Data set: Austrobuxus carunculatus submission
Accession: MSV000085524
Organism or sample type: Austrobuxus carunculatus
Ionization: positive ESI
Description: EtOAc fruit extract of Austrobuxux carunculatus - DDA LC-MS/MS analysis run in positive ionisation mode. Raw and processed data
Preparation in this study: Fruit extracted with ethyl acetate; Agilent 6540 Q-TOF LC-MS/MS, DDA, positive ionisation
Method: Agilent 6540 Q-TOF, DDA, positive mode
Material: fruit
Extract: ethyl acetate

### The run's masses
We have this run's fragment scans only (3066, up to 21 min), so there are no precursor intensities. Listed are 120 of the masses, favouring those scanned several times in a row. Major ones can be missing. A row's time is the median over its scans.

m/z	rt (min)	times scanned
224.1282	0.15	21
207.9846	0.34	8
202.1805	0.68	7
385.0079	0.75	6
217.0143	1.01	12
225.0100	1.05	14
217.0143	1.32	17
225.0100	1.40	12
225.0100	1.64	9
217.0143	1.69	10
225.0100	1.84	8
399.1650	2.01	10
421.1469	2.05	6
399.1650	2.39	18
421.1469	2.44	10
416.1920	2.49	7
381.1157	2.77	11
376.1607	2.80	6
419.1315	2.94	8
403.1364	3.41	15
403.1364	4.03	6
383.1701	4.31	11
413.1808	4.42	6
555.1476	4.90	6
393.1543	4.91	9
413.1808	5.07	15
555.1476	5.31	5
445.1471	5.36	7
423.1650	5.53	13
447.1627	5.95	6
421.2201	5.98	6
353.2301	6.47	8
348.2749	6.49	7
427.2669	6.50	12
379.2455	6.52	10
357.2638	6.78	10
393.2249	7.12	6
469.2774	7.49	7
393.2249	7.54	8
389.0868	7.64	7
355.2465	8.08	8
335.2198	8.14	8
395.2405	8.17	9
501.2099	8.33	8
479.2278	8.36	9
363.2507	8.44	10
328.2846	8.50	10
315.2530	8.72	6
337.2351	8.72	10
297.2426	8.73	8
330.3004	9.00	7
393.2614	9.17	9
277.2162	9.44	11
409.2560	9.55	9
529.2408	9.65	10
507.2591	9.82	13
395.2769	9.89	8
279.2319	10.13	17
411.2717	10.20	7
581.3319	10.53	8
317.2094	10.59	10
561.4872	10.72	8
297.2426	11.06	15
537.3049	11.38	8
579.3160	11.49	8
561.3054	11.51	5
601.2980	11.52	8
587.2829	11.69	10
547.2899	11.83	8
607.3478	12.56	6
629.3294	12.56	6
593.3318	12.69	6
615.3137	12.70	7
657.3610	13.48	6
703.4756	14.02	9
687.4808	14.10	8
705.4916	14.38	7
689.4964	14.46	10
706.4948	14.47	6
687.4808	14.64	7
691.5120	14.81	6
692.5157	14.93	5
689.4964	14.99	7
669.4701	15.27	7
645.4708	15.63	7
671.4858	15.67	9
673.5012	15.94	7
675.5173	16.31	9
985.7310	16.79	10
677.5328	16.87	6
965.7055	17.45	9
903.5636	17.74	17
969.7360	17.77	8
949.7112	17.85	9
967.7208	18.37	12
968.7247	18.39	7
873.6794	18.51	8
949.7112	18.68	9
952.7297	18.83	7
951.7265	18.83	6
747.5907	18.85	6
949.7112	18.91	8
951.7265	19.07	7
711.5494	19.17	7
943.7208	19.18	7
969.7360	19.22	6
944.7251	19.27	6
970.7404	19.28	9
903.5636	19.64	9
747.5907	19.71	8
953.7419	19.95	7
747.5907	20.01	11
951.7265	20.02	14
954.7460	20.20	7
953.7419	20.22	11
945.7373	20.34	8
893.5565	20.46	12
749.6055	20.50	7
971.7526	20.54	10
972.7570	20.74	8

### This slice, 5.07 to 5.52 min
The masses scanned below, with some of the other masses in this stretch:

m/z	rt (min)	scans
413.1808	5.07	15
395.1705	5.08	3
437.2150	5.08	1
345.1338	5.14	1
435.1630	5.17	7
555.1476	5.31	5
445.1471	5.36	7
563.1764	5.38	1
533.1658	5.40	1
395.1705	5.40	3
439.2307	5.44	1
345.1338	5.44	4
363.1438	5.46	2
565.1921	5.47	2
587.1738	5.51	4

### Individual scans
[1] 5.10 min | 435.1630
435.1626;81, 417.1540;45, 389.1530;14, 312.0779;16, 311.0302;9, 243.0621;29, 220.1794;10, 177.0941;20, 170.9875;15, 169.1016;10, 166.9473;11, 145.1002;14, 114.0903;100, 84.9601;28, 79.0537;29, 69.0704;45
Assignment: Ion formula probably C20H28NaO9+. This scan alone may not settle the call.

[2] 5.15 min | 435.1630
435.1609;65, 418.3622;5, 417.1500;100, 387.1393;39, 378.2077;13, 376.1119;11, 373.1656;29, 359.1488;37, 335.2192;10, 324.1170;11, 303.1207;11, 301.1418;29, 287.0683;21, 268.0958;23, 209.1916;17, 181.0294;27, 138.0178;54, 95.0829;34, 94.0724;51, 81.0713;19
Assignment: Ion formula probably C20H28NaO9+.

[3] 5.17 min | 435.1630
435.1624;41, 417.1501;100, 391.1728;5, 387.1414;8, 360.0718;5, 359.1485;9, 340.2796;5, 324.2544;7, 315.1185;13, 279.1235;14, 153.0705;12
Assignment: Ion formula probably C20H28NaO9+.
Peak assignments: 153.0705 C12H9+; 359.1485 C20H23O6+; 387.1414 C19H24NaO7+ (loss of CH4O2); 391.1728 C19H28NaO7+ (loss of CO2); 417.1501 C20H26NaO8+ (loss of H2O); 435.1624 precursor

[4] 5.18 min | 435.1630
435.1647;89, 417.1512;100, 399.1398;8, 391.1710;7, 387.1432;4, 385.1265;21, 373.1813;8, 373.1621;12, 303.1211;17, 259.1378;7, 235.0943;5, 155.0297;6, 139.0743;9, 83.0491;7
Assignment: Precursor loses H2O to 417.1512, C5H8O4 to 303.1211. Small ions: 83.0491 C5H7O+.

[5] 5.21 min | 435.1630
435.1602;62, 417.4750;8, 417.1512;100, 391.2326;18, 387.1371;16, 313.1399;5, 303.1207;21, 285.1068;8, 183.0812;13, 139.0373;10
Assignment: Ion formula probably C20H28NaO9+.
Peak assignments: 139.0373 C5H8NaO3+; 183.0812 C13H11O+; 303.1207 C15H20NaO5+ (loss of C5H8O4); 313.1399 C17H22NaO4+ (loss of C3H6O5); 417.1512 C20H26NaO8+ (loss of H2O); 435.1602 precursor

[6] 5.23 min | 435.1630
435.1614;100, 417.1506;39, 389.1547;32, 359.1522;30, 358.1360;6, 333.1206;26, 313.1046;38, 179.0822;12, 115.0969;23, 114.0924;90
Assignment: Ion formula probably C20H28NaO9+. This scan alone may not settle the call.

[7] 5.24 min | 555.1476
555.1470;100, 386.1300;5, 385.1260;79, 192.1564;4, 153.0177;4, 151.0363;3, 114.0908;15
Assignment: Ion C26H28NaO12+, likely [M+Na]+ of C26H28O12; structure open.
Peak assignments: 151.0363 C6H8NaO3+; 153.0177 C7H5O4+; 385.1260 C19H22NaO7+ (loss of C7H6O5); 555.1470 precursor
Ranked candidates for C26H28O12 [M+Na]+: 0.11 C=C(C)C1C2OC(=O)C1C1(O)C3OC3C3(CC(C(C)OC(=O)c4cc(O)c(O)c(O)c4)C(=O)O3)C1(C)C2O; 0.89 not listed

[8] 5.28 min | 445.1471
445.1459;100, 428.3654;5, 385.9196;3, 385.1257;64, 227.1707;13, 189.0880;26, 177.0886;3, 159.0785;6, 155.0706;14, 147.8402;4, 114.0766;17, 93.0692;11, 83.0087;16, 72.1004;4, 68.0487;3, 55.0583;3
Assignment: Ion formula probably C21H26NaO9+.
Peak assignments: 93.0692 C7H9+; 155.0706 C8H11O3+; 159.0785 C9H12NaO+; 177.0886 C9H14NaO2+; 189.0880 C10H14NaO2+; 385.1257 C19H22NaO7+ (loss of C2H4O2); 445.1459 precursor

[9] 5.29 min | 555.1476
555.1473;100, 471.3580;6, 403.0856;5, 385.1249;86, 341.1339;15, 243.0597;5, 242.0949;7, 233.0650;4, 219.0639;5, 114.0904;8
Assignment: Ion C26H28NaO12+, likely [M+Na]+ of C26H28O12; structure open.
Peak assignments: 233.0650 C9H13O7+; 385.1249 C19H22NaO7+ (loss of C7H6O5); 555.1473 precursor
Ranked candidates for C26H28O12 [M+Na]+: 0.11 C=C(C)C1C2OC(=O)C1C1(O)C3OC3C3(CC(C(C)OC(=O)c4cc(O)c(O)c(O)c4)C(=O)O3)C1(C)C2O; 0.89 not listed

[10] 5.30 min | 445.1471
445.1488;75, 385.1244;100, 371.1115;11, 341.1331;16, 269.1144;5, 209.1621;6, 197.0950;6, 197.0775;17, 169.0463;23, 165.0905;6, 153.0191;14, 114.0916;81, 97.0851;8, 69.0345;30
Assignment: Ion formula probably C21H26NaO9+.
Peak assignments: 165.0905 C10H13O2+; 169.0463 C6H10NaO4+; 197.0775 C8H14NaO4+; 197.0950 C14H13O+; 269.1144 C15H18NaO3+ (loss of C6H8O6); 371.1115 C20H19O7+; 385.1244 C19H22NaO7+ (loss of C2H4O2); 445.1488 precursor

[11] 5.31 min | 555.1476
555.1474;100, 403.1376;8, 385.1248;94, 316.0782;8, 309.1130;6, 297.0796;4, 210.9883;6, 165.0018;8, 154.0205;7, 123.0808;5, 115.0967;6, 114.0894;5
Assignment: Ion C26H28NaO12+, likely [M+Na]+ of C26H28O12; structure open.
Peak assignments: 123.0808 C8H11O+; 297.0796 C8H18NaO10+; 309.1130 C19H17O4+; 385.1248 C19H22NaO7+ (loss of C7H6O5); 403.1376 C21H23O8+ (loss of C5H5NaO4); 555.1474 precursor
Ranked candidates for C26H28O12 [M+Na]+: 0.11 C=C(C)C1C2OC(=O)C1C1(O)C3OC3C3(CC(C(C)OC(=O)c4cc(O)c(O)c(O)c4)C(=O)O3)C1(C)C2O; 0.89 not listed

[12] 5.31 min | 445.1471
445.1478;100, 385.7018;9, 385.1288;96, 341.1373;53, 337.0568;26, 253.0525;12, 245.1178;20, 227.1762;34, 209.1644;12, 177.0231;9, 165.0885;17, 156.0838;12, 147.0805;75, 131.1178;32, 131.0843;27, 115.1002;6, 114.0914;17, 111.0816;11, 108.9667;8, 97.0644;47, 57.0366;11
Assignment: Ion formula probably C21H26NaO9+.
Peak assignments: 97.0644 C6H9O+; 147.0805 C10H11O+; 165.0885 C8H14NaO2+; 245.1178 C15H17O3+; 253.0525 C6H14NaO9+ (loss of C15H12); 341.1373 C20H21O5+; 385.1288 C21H21O7+; 445.1478 precursor

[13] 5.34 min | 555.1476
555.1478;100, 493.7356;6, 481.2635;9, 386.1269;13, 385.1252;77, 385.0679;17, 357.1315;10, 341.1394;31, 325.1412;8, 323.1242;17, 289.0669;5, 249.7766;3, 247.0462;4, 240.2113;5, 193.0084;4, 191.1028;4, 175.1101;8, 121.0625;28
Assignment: The ion is C26H28NaO12+.
Peak assignments: 121.0625 C6H10NaO+; 289.0669 C13H14NaO6+; 323.1242 C18H20NaO4+; 325.1412 C18H22NaO4+; 385.1252 C19H22NaO7+ (loss of C7H6O5); 555.1478 precursor

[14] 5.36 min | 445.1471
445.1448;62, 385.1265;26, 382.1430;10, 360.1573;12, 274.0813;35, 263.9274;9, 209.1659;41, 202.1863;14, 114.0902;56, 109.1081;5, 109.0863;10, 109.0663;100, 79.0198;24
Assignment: Ion formula probably C21H26NaO9+. This scan alone may not settle the call.

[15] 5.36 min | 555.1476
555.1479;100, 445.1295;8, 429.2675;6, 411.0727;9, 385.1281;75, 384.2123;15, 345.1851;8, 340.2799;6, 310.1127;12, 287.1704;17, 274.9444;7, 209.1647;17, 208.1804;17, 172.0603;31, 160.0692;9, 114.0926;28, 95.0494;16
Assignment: Ion formula probably C26H28NaO12+. This scan alone may not settle the call.

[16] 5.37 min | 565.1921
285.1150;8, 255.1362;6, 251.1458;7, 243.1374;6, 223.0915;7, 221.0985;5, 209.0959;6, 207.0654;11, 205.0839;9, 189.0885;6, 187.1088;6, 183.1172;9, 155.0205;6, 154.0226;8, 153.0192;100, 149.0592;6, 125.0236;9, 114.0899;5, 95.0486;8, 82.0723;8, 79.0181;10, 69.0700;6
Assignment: Ion formula probably C27H33O13+. This scan alone may not settle the call.

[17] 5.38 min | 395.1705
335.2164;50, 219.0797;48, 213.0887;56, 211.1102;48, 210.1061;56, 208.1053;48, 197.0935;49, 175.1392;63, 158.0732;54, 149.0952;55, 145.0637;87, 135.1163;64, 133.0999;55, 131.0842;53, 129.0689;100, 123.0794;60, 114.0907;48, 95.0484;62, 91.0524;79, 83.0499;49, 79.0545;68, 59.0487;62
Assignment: Ion C20H27O8+, likely [M+H]+ of C20H26O8; structure open.

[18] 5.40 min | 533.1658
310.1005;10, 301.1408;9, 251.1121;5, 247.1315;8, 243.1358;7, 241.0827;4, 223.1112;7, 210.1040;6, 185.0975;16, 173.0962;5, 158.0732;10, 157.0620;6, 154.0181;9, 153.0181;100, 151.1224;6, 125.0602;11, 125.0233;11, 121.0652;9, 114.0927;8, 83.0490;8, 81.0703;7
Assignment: Ion formula probably C26H29O12+.
Peak assignments: 81.0703 C6H9+; 83.0490 C5H7O+; 121.0652 C8H9O+; 125.0233 C6H5O3+; 125.0602 C7H9O2+; 153.0181 C7H5O4+; 158.0732 C11H10O+•; 173.0962 C12H13O+; 223.1112 C16H15O+; 251.1121 C10H19O7+

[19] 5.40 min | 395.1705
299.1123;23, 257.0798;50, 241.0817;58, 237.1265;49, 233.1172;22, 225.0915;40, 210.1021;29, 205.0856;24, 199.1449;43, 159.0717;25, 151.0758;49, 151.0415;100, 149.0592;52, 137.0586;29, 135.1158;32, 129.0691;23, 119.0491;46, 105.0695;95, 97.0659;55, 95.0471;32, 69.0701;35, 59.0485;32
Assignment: Ion C20H27O8+, likely [M+H]+ of C20H26O8; structure open. This scan alone may not settle the call.
Peak assignments: 59.0485 C3H7O+; 69.0701 C5H9+; 105.0695 C8H9+; 119.0491 C8H7O+; 129.0691 C10H9+; 135.1158 C10H15+; 137.0586 C8H9O2+; 149.0592 C9H9O2+; 151.0758 C9H11O2+; 205.0856 C12H13O3+ (loss of C8H14O5); 233.1172 C14H17O3+ (loss of C6H10O5); 237.1265 C17H17O+; 299.1123 C14H19O7+ (loss of C6H8O)

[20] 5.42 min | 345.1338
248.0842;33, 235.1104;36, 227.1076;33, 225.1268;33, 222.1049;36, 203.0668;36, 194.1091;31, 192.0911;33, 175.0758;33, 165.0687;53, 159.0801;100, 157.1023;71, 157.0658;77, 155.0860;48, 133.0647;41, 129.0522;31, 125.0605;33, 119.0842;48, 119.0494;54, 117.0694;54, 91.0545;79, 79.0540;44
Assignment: Ion C19H21O6+, likely [M+H]+ of C19H20O6; structure open.

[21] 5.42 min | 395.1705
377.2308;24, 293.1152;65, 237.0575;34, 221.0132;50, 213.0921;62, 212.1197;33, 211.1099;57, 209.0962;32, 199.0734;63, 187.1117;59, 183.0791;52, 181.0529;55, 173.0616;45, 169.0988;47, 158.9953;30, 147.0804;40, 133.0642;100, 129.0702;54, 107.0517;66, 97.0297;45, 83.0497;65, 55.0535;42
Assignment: Ion formula probably C20H27O8+. This scan alone may not settle the call.

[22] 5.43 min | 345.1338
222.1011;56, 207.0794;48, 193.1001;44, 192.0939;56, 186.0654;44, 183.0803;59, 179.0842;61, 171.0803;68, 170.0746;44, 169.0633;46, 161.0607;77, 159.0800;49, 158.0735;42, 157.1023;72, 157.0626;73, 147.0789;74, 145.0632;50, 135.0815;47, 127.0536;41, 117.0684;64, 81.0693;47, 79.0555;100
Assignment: Ion formula probably C19H21O6+.

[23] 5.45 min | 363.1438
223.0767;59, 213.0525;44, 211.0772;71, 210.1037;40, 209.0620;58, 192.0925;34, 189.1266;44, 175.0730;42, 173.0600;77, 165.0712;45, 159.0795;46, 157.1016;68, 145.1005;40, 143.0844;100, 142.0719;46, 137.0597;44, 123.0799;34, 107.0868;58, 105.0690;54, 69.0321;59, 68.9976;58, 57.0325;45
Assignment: Ion C19H23O7+, likely [M+H]+ of C19H22O7; structure open.
Peak assignments: 57.0325 C3H5O+; 68.9976 C3HO2+; 105.0690 C8H9+; 123.0799 C8H11O+; 137.0597 C8H9O2+; 143.0844 C11H11+; 145.1005 C11H13+; 157.1016 C12H13+; 159.0795 C11H11O+; 173.0600 C11H9O2+ (loss of C8H14O5); 189.1266 C13H17O+ (loss of C6H6O6); 192.0925 C15H12+•; 210.1037 C15H14O+•
Ranked candidates for C19H22O7 [M+H]+: 0.13 Deacetylorientalide, C=C(C)C(=O)OC1C(O)C(C=O)=CCCC(CO)=CC2OC(=O)C(=C)C21; 0.87 not listed

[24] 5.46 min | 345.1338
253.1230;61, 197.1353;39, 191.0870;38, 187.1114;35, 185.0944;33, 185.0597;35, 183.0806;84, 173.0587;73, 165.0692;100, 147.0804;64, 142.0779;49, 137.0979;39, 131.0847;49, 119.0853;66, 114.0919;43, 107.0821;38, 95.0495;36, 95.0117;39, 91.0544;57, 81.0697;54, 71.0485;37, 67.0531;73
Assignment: Ion formula probably C19H21O6+.
Peak assignments: 71.0485 C4H7O+; 81.0697 C6H9+; 91.0544 C7H7+; 95.0117 C5H3O2+; 95.0495 C6H7O+; 119.0853 C9H11+; 131.0847 C10H11+; 142.0779 C11H10+•; 147.0804 C10H11O+ (loss of C9H10O5); 165.0692 C13H9+ (loss of C6H12O6); 173.0587 C11H9O2+ (loss of C8H12O4); 183.0806 C13H11O+ (loss of C6H10O5); 185.0597 C12H9O2+ (loss of C7H12O4); 187.1114 C13H15O+ (loss of C6H6O5); 253.1230 C17H17O2+ (loss of C2H4O4)

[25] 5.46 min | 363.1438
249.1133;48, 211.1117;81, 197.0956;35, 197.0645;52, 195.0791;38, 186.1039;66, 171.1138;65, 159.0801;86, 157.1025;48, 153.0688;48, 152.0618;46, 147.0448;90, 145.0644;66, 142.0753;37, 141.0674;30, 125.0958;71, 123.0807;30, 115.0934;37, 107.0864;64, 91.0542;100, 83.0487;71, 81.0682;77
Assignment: Ion C19H23O7+, likely [M+H]+ of C19H22O7; structure open.
Peak assignments: 83.0487 C5H7O+; 91.0542 C7H7+; 107.0864 C8H11+; 123.0807 C8H11O+; 125.0958 C8H13O+; 145.0644 C10H9O+; 147.0448 C9H7O2+; 152.0618 C12H8+•; 153.0688 C12H9+; 159.0801 C11H11O+; 186.1039 C13H14O+•; 197.0645 C6H13O7+ (loss of C13H10); 197.0956 C14H13O+ (loss of C5H10O6); 211.1117 C15H15O+ (loss of C4H8O6)

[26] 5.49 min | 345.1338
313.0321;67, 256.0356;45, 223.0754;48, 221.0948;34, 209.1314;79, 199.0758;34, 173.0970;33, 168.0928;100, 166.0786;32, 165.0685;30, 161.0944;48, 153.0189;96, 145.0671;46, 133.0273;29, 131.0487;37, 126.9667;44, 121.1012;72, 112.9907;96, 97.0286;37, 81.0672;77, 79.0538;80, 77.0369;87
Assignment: Ion formula probably C19H21O6+.
Peak assignments: 79.0538 C6H7+; 97.0286 C5H5O2+; 121.1012 C9H13+; 131.0487 C9H7O+; 133.0273 C8H5O2+; 153.0189 C7H5O4+ (loss of C12H16O2); 168.0928 C13H12+•; 199.0758 C13H11O2+ (loss of C6H10O4); 209.1314 C16H17+ (loss of C3H4O6); 223.0754 C15H11O2+ (loss of C4H10O4); 256.0356 C14H8O5+•

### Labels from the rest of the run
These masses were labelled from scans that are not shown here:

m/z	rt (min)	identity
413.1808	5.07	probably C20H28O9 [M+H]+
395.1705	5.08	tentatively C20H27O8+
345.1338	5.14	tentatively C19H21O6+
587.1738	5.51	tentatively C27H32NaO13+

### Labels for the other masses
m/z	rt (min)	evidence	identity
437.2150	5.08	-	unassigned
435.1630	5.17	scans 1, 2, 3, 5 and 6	tentatively C20H28NaO9+
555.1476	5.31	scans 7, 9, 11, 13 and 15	probably C26H28O12 [M+Na]+
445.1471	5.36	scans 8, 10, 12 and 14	tentatively C21H26NaO9+
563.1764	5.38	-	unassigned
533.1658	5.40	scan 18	tentatively C26H29O12+
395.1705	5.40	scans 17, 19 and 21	probably C20H26O8 [M+H]+
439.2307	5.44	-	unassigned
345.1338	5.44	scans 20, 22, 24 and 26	probably C19H20O6 [M+H]+
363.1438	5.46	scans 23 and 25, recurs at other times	probably C19H22O7 [M+H]+ (perhaps background, or a peak's tail)
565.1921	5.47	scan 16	tentatively C27H33O13+